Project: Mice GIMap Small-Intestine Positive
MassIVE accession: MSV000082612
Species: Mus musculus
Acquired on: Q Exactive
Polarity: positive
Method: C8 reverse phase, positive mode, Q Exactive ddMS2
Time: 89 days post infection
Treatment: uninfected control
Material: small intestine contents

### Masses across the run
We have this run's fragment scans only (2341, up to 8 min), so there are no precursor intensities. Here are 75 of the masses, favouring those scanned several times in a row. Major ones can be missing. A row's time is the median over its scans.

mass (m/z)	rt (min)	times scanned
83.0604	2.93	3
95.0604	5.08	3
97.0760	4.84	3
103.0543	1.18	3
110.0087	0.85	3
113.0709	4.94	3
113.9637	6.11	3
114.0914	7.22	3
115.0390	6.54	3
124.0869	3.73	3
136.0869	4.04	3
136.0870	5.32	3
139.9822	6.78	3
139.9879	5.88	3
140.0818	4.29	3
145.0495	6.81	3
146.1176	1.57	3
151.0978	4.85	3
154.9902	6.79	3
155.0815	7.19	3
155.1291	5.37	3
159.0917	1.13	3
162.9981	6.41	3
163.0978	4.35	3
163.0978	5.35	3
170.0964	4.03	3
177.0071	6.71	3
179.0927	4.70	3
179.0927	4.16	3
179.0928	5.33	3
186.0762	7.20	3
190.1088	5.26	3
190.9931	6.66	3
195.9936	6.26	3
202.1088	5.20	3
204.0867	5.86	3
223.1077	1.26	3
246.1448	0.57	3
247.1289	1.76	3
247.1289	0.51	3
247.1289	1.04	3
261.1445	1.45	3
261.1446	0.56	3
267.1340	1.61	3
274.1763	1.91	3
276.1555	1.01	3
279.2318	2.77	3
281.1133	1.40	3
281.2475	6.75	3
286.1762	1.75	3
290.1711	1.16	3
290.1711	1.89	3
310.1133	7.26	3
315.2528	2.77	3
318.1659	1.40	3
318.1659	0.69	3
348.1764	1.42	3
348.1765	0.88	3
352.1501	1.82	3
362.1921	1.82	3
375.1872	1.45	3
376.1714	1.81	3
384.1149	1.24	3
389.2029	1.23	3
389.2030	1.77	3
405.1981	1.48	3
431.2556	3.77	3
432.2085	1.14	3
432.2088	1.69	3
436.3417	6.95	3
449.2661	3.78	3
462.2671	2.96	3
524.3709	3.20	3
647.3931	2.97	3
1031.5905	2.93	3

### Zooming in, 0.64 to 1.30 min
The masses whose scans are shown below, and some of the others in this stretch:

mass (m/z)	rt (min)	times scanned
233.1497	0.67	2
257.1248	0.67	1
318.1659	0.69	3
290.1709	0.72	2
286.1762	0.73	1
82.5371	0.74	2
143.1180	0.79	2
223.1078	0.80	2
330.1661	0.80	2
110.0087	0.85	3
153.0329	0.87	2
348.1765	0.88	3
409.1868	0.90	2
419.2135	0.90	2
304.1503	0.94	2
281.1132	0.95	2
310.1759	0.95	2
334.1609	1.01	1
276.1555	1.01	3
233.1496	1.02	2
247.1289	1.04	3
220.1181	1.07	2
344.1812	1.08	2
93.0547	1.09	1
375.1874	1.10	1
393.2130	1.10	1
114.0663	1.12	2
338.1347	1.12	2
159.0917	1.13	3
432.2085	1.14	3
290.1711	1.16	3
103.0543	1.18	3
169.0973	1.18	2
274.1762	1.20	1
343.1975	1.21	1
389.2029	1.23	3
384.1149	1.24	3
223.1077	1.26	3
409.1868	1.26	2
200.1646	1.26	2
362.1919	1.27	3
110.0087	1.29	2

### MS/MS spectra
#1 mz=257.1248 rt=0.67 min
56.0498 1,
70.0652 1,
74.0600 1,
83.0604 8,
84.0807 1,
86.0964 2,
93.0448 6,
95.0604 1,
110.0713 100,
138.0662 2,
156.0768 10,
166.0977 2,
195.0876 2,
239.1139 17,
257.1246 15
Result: Ion C10H17N4O4+, likely [M+H]+ of C10H16N4O4; structure open. Confidence 0.99. Class: Carboxylic acids and derivatives.
Peak assignments: 257.1246: precursor | 239.1139: C10H15N4O3+ (loss of H2O) | 156.0768: C6H10N3O2+ (loss of C4H7NO2) | 110.0713: C5H8N3+ (loss of C5H9NO4) | 93.0448: C5H5N2+ (loss of C5H12N2O4) | 83.0604: C4H7N2+ (loss of C6H10N2O4)
Possible structures for C10H16N4O4 [M+H]+ (probability): Histidylthreonine, CC(O)C(NC(=O)C(N)Cc1c[nH]cn1)C(=O)O, p=0.38 | Thr-His, CC(O)C(N)C(=O)NC(Cc1cnc[nH]1)C(=O)O, p=0.07 | something else, p=0.55

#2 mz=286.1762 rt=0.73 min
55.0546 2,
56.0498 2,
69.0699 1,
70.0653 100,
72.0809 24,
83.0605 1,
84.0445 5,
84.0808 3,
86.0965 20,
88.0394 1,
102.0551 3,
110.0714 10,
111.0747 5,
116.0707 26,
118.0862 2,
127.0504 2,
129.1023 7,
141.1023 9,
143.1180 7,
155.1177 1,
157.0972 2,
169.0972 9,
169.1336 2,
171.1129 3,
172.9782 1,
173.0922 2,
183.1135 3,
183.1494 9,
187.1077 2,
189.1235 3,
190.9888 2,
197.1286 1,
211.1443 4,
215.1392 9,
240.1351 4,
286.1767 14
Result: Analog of Pro-ile (CCC(C)C(NC(=O)C1CCCN1)C(=O)O); mass difference +57.0215, +C2H3NO. Ion C13H24N3O4+, neutral C13H23N3O4. The scaffold is a hypothesis.
Peak assignments: 286.1767: precursor | 240.1351: C11H18N3O3+ (loss of C2H6O) | 189.1235: C8H17N2O3+ (loss of C5H7NO) | 183.1494: C10H19N2O+ (loss of C3H5NO3) | 183.1135: C9H15N2O2+ (loss of C4H9NO2) | 173.0922: C7H13N2O3+ (loss of C6H11NO) | 143.1180: C7H15N2O+ (loss of C6H9NO3) | 141.1023: C7H13N2O+ (loss of C6H11NO3) | 129.1023: C6H13N2O+ (loss of C7H11NO3) | 116.0707: C5H10NO2+ (loss of C8H14N2O2) | 110.0714: C5H8N3+ (loss of C8H16O4) | 86.0965: C5H12N+ | 84.0808: C5H10N+ | 84.0445: C4H6NO+ | 72.0809: C4H10N+ | 70.0653: C4H8N+ | 69.0699: C5H9+ | 55.0546: C4H7+

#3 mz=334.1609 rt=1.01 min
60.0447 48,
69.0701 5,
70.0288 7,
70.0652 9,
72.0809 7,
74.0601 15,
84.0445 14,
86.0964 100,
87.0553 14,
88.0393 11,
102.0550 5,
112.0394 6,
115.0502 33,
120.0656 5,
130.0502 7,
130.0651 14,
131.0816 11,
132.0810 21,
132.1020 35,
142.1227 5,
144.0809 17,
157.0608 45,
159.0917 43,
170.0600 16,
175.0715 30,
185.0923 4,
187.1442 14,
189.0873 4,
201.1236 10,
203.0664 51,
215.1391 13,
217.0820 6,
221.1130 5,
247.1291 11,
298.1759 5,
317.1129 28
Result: Tentatively Ser-Asp-Ile, CCC(C)C(NC(=O)C(CC(=O)O)NC(=O)C(N)CO)C(=O)O or a related isomer (C13H23N3O7, [M+H]+). Confidence 0.51. Class: Polypeptides.
Peak assignments: 247.1291: C10H19N2O5+ (loss of C3H5NO2) | 221.1130: C8H17N2O5+ (loss of C5H7NO2) | 217.0820: C8H13N2O5+ (loss of C5H11NO2) | 215.1391: C10H19N2O3+ (loss of C3H5NO4) | 203.0664: C7H11N2O5+ (loss of C6H13NO2) | 201.1236: C9H17N2O3+ (loss of C4H7NO4) | 187.1442: C9H19N2O2+ (loss of C4H5NO5) | 185.0923: C8H13N2O3+ (loss of C5H11NO4) | 175.0715: C6H11N2O4+ (loss of C7H13NO3) | 170.0600: C11H8NO+ | 159.0917: C10H11N2+ | 157.0608: C6H9N2O3+ (loss of C7H15NO4) | 144.0809: C10H10N+ | 142.1227: C8H16NO+ (loss of C5H8N2O6) | 132.1020: C6H14NO2+ | 132.0810: C9H10N+ | 131.0816: C5H11N2O2+ | 130.0651: C9H8N+ | 130.0502: C5H8NO3+ | 120.0656: C4H10NO3+ | 115.0502: C4H7N2O2+ | 112.0394: C5H6NO2+ | 102.0550: C4H8NO2+ | 88.0393: C3H6NO2+ | 87.0553: C3H7N2O+ | 86.0964: C5H12N+ | 84.0445: C4H6NO+ | 74.0601: C3H8NO+ | 72.0809: C4H10N+ | 70.0652: C4H8N+ | 70.0288: C3H4NO+ | 69.0701: C5H9+ | 60.0447: C2H6NO+
Possible structures for C13H23N3O7 [M+H]+ (probability): Ser-Asp-Ile, CCC(C)C(NC(=O)C(CC(=O)O)NC(=O)C(N)CO)C(=O)O, p=0.28 | Ser-Asp-Leu, CC(C)CC(NC(=O)C(CC(=O)O)NC(=O)C(N)CO)C(=O)O, p=0.07 | something else, p=0.65

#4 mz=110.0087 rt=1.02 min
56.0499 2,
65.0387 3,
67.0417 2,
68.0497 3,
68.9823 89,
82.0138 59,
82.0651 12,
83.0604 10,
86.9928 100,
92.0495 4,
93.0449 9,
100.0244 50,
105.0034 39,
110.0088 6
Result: Likely magnesium adduct ion: MgC3H4NO2+. Confidence 0.80.

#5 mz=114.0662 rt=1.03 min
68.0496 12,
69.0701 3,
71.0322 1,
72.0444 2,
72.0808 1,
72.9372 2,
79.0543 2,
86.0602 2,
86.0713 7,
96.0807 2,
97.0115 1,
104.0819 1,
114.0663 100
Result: The ion is C4H8N3O+.

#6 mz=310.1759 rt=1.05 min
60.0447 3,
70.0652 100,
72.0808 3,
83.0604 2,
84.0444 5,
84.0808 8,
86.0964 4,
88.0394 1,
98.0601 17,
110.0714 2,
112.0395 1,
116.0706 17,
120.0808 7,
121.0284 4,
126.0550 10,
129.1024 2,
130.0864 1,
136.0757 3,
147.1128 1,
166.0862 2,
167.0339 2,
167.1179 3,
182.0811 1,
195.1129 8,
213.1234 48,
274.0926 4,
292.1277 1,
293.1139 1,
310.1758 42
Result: Likely Pro-Pro-Pro, O=C(O)C1CCCN1C(=O)C1CCCN1C(=O)C1CCCN1 or a close isomer (C15H23N3O4, [M+H]+). Confidence 0.78.
Peak assignments: 310.1758: precursor | 213.1234: C10H17N2O3+ (loss of C5H7NO) | 195.1129: C10H15N2O2+ (loss of C5H9NO2) | 126.0550: C6H8NO2+ (loss of C9H16N2O2) | 120.0808: C8H10N+ (loss of C7H14N2O4) | 116.0706: C5H10NO2+ (loss of C10H14N2O2) | 98.0601: C5H8NO+ | 86.0964: C5H12N+ | 84.0808: C5H10N+ | 84.0444: C4H6NO+ | 70.0652: C4H8N+

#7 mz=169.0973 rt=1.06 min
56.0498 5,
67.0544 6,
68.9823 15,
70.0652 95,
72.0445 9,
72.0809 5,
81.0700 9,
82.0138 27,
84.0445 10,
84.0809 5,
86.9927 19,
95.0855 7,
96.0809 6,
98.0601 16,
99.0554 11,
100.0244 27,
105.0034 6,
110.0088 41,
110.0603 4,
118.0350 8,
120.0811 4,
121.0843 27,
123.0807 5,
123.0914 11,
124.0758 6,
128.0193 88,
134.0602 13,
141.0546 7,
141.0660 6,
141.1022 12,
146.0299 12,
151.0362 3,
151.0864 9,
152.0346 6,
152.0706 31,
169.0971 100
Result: The ion is C8H13N2O2+. This scan alone may not settle the call.

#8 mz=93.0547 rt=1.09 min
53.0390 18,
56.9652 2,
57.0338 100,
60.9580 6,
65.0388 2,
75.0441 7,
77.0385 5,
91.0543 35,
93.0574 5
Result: [M+H]+ of C3H8O3, probably Glycerol, OCC(O)CO. Confidence 0.76. Class: Organooxygen compounds.
Peak assignments: 75.0441: C3H7O2+ (loss of H2O) | 57.0338: C3H5O+ (loss of 2 H2O)
Possible structures for C3H8O3 [M+H]+ (probability): Glycerol, OCC(O)CO, p=0.76 | something else, p=0.24

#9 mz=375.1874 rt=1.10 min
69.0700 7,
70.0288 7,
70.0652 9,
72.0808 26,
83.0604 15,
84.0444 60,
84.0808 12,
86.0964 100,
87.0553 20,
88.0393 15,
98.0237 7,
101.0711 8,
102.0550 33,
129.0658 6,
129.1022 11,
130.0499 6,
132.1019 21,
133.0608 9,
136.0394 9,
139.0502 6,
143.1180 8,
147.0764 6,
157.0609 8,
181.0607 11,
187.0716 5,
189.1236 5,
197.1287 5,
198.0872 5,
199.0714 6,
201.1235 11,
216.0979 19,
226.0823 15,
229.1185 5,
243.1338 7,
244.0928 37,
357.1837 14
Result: Tentatively Asn-Glu-Ile, CCC(C)C(NC(=O)C(CCC(=O)O)NC(=O)C(N)CC(N)=O)C(=O)O or a related isomer (C15H26N4O7, [M+H]+). Confidence 0.52. Class: Polypeptides.
Peak assignments: 244.0928: C9H14N3O5+ (loss of C6H13NO2) | 243.1338: C11H19N2O4+ (loss of C4H8N2O3) | 229.1185: C10H17N2O4+ (loss of C5H10N2O3) | 226.0823: C9H12N3O4+ (loss of C6H15NO3) | 216.0979: C8H14N3O4+ (loss of C7H13NO3) | 201.1235: C9H17N2O3+ (loss of C6H10N2O4) | 199.0714: C8H11N2O4+ (loss of C7H16N2O3) | 198.0872: C8H12N3O3+ (loss of C7H15NO4) | 197.1287: C10H17N2O2+ (loss of C5H10N2O5) | 189.1236: C8H17N2O3+ (loss of C7H10N2O4) | 187.0716: C7H11N2O4+ (loss of C8H16N2O3) | 181.0607: C8H9N2O3+ (loss of C7H18N2O4) | 157.0609: C6H9N2O3+ | 147.0764: C5H11N2O3+ | 143.1180: C7H15N2O+ | 139.0502: C6H7N2O2+ | 136.0394: C7H6NO2+ | 133.0608: C4H9N2O3+ | 132.1019: C6H14NO2+ | 130.0499: C5H8NO3+ | 129.1022: C6H13N2O+ | 129.0658: C5H9N2O2+ | 102.0550: C4H8NO2+ | 101.0711: C4H9N2O+ | 98.0237: C4H4NO2+ | 88.0393: C3H6NO2+ | 87.0553: C3H7N2O+ | 86.0964: C5H12N+ | 84.0808: C5H10N+ | 84.0444: C4H6NO+ | 83.0604: C4H7N2+ | 72.0808: C4H10N+ | 70.0652: C4H8N+ | 70.0288: C3H4NO+ | 69.0700: C5H9+
Possible structures for C15H26N4O7 [M+H]+ (probability): Asn-Glu-Ile, CCC(C)C(NC(=O)C(CCC(=O)O)NC(=O)C(N)CC(N)=O)C(=O)O, p=0.34 | Asn-Glu-Leu, CC(C)CC(NC(=O)C(CCC(=O)O)NC(=O)C(N)CC(N)=O)C(=O)O, p=0.03 | something else, p=0.63

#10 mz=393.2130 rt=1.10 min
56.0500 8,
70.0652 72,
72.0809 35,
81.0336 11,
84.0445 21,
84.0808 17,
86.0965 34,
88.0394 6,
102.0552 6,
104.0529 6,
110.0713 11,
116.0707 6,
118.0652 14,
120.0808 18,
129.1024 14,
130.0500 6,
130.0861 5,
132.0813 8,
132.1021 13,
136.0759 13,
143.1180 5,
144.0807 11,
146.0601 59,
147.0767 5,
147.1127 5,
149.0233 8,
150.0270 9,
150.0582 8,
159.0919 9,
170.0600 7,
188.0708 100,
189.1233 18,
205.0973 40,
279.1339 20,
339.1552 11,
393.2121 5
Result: Ion formula probably C19H29N4O5+. Confidence 0.59.
Peak assignments: 393.2121: precursor | 279.1339: C14H19N2O4+ (loss of C5H10N2O) | 205.0973: C11H13N2O2+ (loss of C8H16N2O3) | 189.1233: C8H17N2O3+ | 188.0708: C11H10NO2+ | 170.0600: C11H8NO+ | 159.0919: C10H11N2+ | 149.0233: C8H5O3+ | 147.1127: C6H15N2O2+ | 147.0767: C5H11N2O3+ | 146.0601: C9H8NO+ | 144.0807: C10H10N+ | 143.1180: C7H15N2O+ | 136.0759: C8H10NO+ | 132.1021: C6H14NO2+ | 132.0813: C9H10N+ | 130.0861: C6H12NO2+ | 130.0500: C5H8NO3+ | 129.1024: C6H13N2O+ | 120.0808: C8H10N+ | 118.0652: C8H8N+ | 116.0707: C5H10NO2+ | 110.0713: C5H8N3+ | 102.0552: C4H8NO2+ | 88.0394: C3H6NO2+ | 86.0965: C5H12N+ | 84.0808: C5H10N+ | 84.0445: C4H6NO+ | 81.0336: C5H5O+ | 72.0809: C4H10N+ | 70.0652: C4H8N+ | 56.0500: C3H6N+

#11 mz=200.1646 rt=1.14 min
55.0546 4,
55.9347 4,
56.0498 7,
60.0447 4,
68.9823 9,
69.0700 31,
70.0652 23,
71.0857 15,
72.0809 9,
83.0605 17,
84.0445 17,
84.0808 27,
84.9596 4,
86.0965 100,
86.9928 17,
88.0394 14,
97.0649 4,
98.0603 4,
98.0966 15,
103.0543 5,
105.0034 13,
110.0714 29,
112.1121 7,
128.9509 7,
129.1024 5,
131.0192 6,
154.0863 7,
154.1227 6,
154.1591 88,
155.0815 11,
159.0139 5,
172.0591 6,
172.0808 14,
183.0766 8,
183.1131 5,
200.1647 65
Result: The ion is C11H22NO2+. Confidence 0.98.
Peak assignments: 200.1647: precursor | 154.1591: C10H20N+ (loss of CH2O2) | 154.1227: C9H16NO+ (loss of C2H6O) | 112.1121: C7H14N+ (loss of C4H8O2) | 103.0543: C8H7+ | 98.0966: C6H12N+ (loss of C5H10O2) | 88.0394: C3H6NO2+ (loss of C8H16) | 86.0965: C5H12N+ (loss of C6H10O2) | 84.0808: C5H10N+ (loss of C6H12O2) | 84.0445: C4H6NO+ (loss of C7H16O) | 72.0809: C4H10N+ (loss of C7H12O2) | 71.0857: C5H11+ (loss of C6H11NO2) | 70.0652: C4H8N+ (loss of C7H14O2) | 69.0700: C5H9+ (loss of C6H13NO2) | 56.0498: C3H6N+ (loss of C8H16O2)

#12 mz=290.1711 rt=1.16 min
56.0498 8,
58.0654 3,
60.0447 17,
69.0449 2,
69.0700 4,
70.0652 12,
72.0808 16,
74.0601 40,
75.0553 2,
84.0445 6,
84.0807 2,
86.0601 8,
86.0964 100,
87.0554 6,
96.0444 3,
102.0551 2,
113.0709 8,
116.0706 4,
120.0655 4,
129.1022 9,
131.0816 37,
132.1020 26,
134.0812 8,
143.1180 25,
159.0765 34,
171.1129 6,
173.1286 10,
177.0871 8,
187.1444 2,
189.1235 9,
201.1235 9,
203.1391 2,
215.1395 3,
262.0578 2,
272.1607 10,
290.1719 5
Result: Ion C12H24N3O5+, likely [M+H]+ of C12H23N3O5; structure open. Confidence 0.96. Class: Carboxylic acids and derivatives.
Peak assignments: 290.1719: precursor | 272.1607: C12H22N3O4+ (loss of H2O) | 201.1235: C9H17N2O3+ (loss of C3H7NO2) | 189.1235: C8H17N2O3+ (loss of C4H7NO2) | 177.0871: C6H13N2O4+ (loss of C6H11NO) | 173.1286: C8H17N2O2+ (loss of C4H7NO3) | 171.1129: C8H15N2O2+ (loss of C4H9NO3) | 159.0765: C6H11N2O3+ (loss of C6H13NO2) | 143.1180: C7H15N2O+ (loss of C5H9NO4) | 134.0812: C5H12NO3+ (loss of C7H12N2O2) | 132.1020: C6H14NO2+ (loss of C6H10N2O3) | 131.0816: C5H11N2O2+ (loss of C7H13NO3) | 129.1022: C6H13N2O+ (loss of C6H11NO4) | 120.0655: C4H10NO3+ (loss of C8H14N2O2) | 116.0706: C5H10NO2+ (loss of C7H14N2O3) | 113.0709: C5H9N2O+ (loss of C7H15NO4) | 87.0554: C3H7N2O+ | 86.0964: C5H12N+ | 86.0601: C4H8NO+ | 84.0445: C4H6NO+ | 74.0601: C3H8NO+ | 72.0808: C4H10N+ | 70.0652: C4H8N+ | 69.0700: C5H9+ | 60.0447: C2H6NO+ | 56.0498: C3H6N+
Possible structures for C12H23N3O5 [M+H]+ (probability): Thr-Gly-Leu, CC(C)CC(NC(=O)CNC(=O)C(N)C(C)O)C(=O)O, p=0.29 | Thr-Gly-Ile, CCC(C)C(NC(=O)CNC(=O)C(N)C(C)O)C(=O)O, p=0.13 | something else, p=0.58

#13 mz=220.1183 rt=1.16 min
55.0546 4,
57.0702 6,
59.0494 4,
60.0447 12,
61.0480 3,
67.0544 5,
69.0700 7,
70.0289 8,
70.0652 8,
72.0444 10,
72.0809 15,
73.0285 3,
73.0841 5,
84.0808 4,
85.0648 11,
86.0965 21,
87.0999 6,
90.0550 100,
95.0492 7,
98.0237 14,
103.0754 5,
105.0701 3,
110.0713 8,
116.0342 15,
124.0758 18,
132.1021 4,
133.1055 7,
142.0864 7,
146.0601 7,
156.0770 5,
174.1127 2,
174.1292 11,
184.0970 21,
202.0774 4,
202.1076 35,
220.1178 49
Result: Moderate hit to pantothenic acid, CC(C)(CO)C(O)C(=O)NCCC(=O)O; C9H17NO5 as [M+H]+. The formula is firmer than the structure. (Organic oxygen compounds / Organooxygen compounds).
Peak assignments: 220.1178: precursor | 202.1076: C9H16NO4+ (loss of H2O) | 184.0970: C9H14NO3+ (loss of 2 H2O) | 174.1127: C8H16NO3+ (loss of CH2O2) | 142.0864: C7H12NO2+ (loss of C2H6O3) | 124.0758: C7H10NO+ | 116.0342: C4H6NO3+ (loss of C5H12O2) | 103.0754: C5H11O2+ (loss of C4H7NO3) | 98.0237: C4H4NO2+ | 95.0492: C6H7O+ | 90.0550: C3H8NO2+ (loss of C6H10O3) | 86.0965: C5H12N+ (loss of C4H6O5) | 85.0648: C5H9O+ (loss of C4H9NO4) | 73.0285: C3H5O2+ (loss of C6H13NO3) | 72.0444: C3H6NO+ (loss of C6H12O4) | 70.0289: C3H4NO+ (loss of C6H14O4) | 69.0700: C5H9+ (loss of C4H9NO5) | 67.0544: C5H7+ (loss of C4H11NO5) | 59.0494: C3H7O+ (loss of C6H11NO4) | 57.0702: C4H9+ (loss of C5H9NO5)

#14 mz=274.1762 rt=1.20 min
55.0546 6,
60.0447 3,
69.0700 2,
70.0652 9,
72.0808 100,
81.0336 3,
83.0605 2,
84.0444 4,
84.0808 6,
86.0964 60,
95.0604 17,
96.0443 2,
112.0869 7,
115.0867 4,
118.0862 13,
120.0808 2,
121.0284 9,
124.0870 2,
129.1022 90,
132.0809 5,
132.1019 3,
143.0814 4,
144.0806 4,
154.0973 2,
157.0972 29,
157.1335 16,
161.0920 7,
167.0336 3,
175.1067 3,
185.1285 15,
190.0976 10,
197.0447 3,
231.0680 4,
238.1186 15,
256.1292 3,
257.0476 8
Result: Ion C12H24N3O4+, likely [M+H]+ of C12H23N3O4; structure open. Confidence 0.97.
Peak assignments: 190.0976: C10H12N3O+ | 185.1285: C9H17N2O2+ (loss of C3H7NO2) | 161.0920: C6H13N2O3+ (loss of C6H11NO) | 157.1335: C8H17N2O+ (loss of C4H7NO3) | 157.0972: C7H13N2O2+ (loss of C5H11NO2) | 132.0809: C9H10N+ | 129.1022: C6H13N2O+ (loss of C6H11NO3) | 121.0284: C7H5O2+ | 118.0862: C5H12NO2+ (loss of C7H12N2O2) | 115.0867: C5H11N2O+ (loss of C7H13NO3) | 112.0869: C5H10N3+ (loss of C7H14O4) | 95.0604: C5H7N2+ (loss of C7H17NO4) | 86.0964: C5H12N+ (loss of C7H12N2O4) | 84.0808: C5H10N+ (loss of C7H14N2O4) | 84.0444: C4H6NO+ (loss of C8H18N2O3) | 72.0808: C4H10N+ | 70.0652: C4H8N+ | 55.0546: C4H7+
Possible structures for C12H23N3O4 [M+H]+ (probability): Ala-Ala-Ile, CCC(C)C(NC(=O)C(C)NC(=O)C(C)N)C(=O)O, p=0.12 | Gly-Val-Val, CC(C)C(NC(=O)C(NC(=O)CN)C(C)C)C(=O)O, p=0.12 | something else, p=0.76

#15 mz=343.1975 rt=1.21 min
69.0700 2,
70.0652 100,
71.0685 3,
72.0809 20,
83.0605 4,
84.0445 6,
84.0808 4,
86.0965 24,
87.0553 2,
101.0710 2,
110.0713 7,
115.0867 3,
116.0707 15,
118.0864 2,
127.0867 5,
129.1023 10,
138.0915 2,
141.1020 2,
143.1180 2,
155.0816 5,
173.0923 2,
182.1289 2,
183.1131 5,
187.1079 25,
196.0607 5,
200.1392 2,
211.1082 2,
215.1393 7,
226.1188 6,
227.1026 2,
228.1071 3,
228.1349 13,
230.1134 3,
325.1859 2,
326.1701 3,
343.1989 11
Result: Ion C15H27N4O5+, likely [M+H]+ of C15H26N4O5; structure open. Confidence 0.99.
Peak assignments: 343.1989: precursor | 228.1349: C10H18N3O3+ (loss of C5H9NO2) | 226.1188: C10H16N3O3+ (loss of C5H11NO2) | 215.1393: C10H19N2O3+ (loss of C5H8N2O2) | 196.0607: C9H10NO4+ (loss of C6H17N3O) | 187.1079: C8H15N2O3+ (loss of C7H12N2O2) | 183.1131: C9H15N2O2+ (loss of C6H12N2O3) | 155.0816: C7H11N2O2+ (loss of C8H16N2O3) | 129.1023: C6H13N2O+ | 127.0867: C6H11N2O+ | 116.0707: C5H10NO2+ | 110.0713: C5H8N3+ | 86.0965: C5H12N+ | 84.0808: C5H10N+ | 84.0445: C4H6NO+ | 72.0809: C4H10N+ | 70.0652: C4H8N+

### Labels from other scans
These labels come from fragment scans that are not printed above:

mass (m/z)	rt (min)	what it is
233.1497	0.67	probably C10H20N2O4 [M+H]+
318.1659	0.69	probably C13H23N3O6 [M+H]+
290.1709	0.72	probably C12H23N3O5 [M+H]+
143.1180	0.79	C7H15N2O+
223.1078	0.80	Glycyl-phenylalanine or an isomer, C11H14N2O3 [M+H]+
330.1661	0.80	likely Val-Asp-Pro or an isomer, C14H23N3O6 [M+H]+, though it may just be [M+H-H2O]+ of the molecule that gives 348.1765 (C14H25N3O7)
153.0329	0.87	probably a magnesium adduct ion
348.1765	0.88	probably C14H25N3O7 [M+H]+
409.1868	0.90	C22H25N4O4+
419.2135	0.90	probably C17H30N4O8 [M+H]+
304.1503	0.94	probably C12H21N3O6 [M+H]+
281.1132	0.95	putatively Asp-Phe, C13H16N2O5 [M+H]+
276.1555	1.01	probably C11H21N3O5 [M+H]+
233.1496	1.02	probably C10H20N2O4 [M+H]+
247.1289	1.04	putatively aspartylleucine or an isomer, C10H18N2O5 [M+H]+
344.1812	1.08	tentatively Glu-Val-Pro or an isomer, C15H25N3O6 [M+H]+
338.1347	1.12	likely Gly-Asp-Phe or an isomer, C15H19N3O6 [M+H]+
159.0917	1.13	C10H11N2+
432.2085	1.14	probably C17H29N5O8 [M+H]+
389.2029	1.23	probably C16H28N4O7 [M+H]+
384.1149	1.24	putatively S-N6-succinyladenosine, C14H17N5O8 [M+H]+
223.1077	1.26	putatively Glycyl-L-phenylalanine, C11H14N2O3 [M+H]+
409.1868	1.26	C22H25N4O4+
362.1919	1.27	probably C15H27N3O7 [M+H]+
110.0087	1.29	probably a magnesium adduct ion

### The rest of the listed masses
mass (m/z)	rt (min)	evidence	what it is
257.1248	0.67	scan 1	probably C10H16N4O4 [M+H]+
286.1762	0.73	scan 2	C13H24N3O4+
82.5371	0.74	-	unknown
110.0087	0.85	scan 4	probably a magnesium adduct ion
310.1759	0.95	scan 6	likely Pro-Pro-Pro or an isomer, C15H23N3O4 [M+H]+
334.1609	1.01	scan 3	tentatively Ser-Asp-Ile or an isomer, C13H23N3O7 [M+H]+
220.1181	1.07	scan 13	tentatively pantothenic acid or an isomer, C9H17NO5 [M+H]+
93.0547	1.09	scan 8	likely Glycerol, C3H8O3 [M+H]+
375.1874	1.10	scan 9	tentatively Asn-Glu-Ile or an isomer, C15H26N4O7 [M+H]+
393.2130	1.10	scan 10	tentatively C19H29N4O5+
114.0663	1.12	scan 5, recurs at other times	probably C4H8N3O+ (perhaps background, or a peak's tail)
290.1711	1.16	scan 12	probably C12H23N3O5 [M+H]+
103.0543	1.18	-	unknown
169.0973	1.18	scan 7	probably C8H13N2O2+
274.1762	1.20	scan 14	probably C12H23N3O4 [M+H]+
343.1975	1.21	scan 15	probably C15H26N4O5 [M+H]+
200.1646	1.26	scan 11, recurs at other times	C11H22NO2+ (perhaps background, or a peak's tail)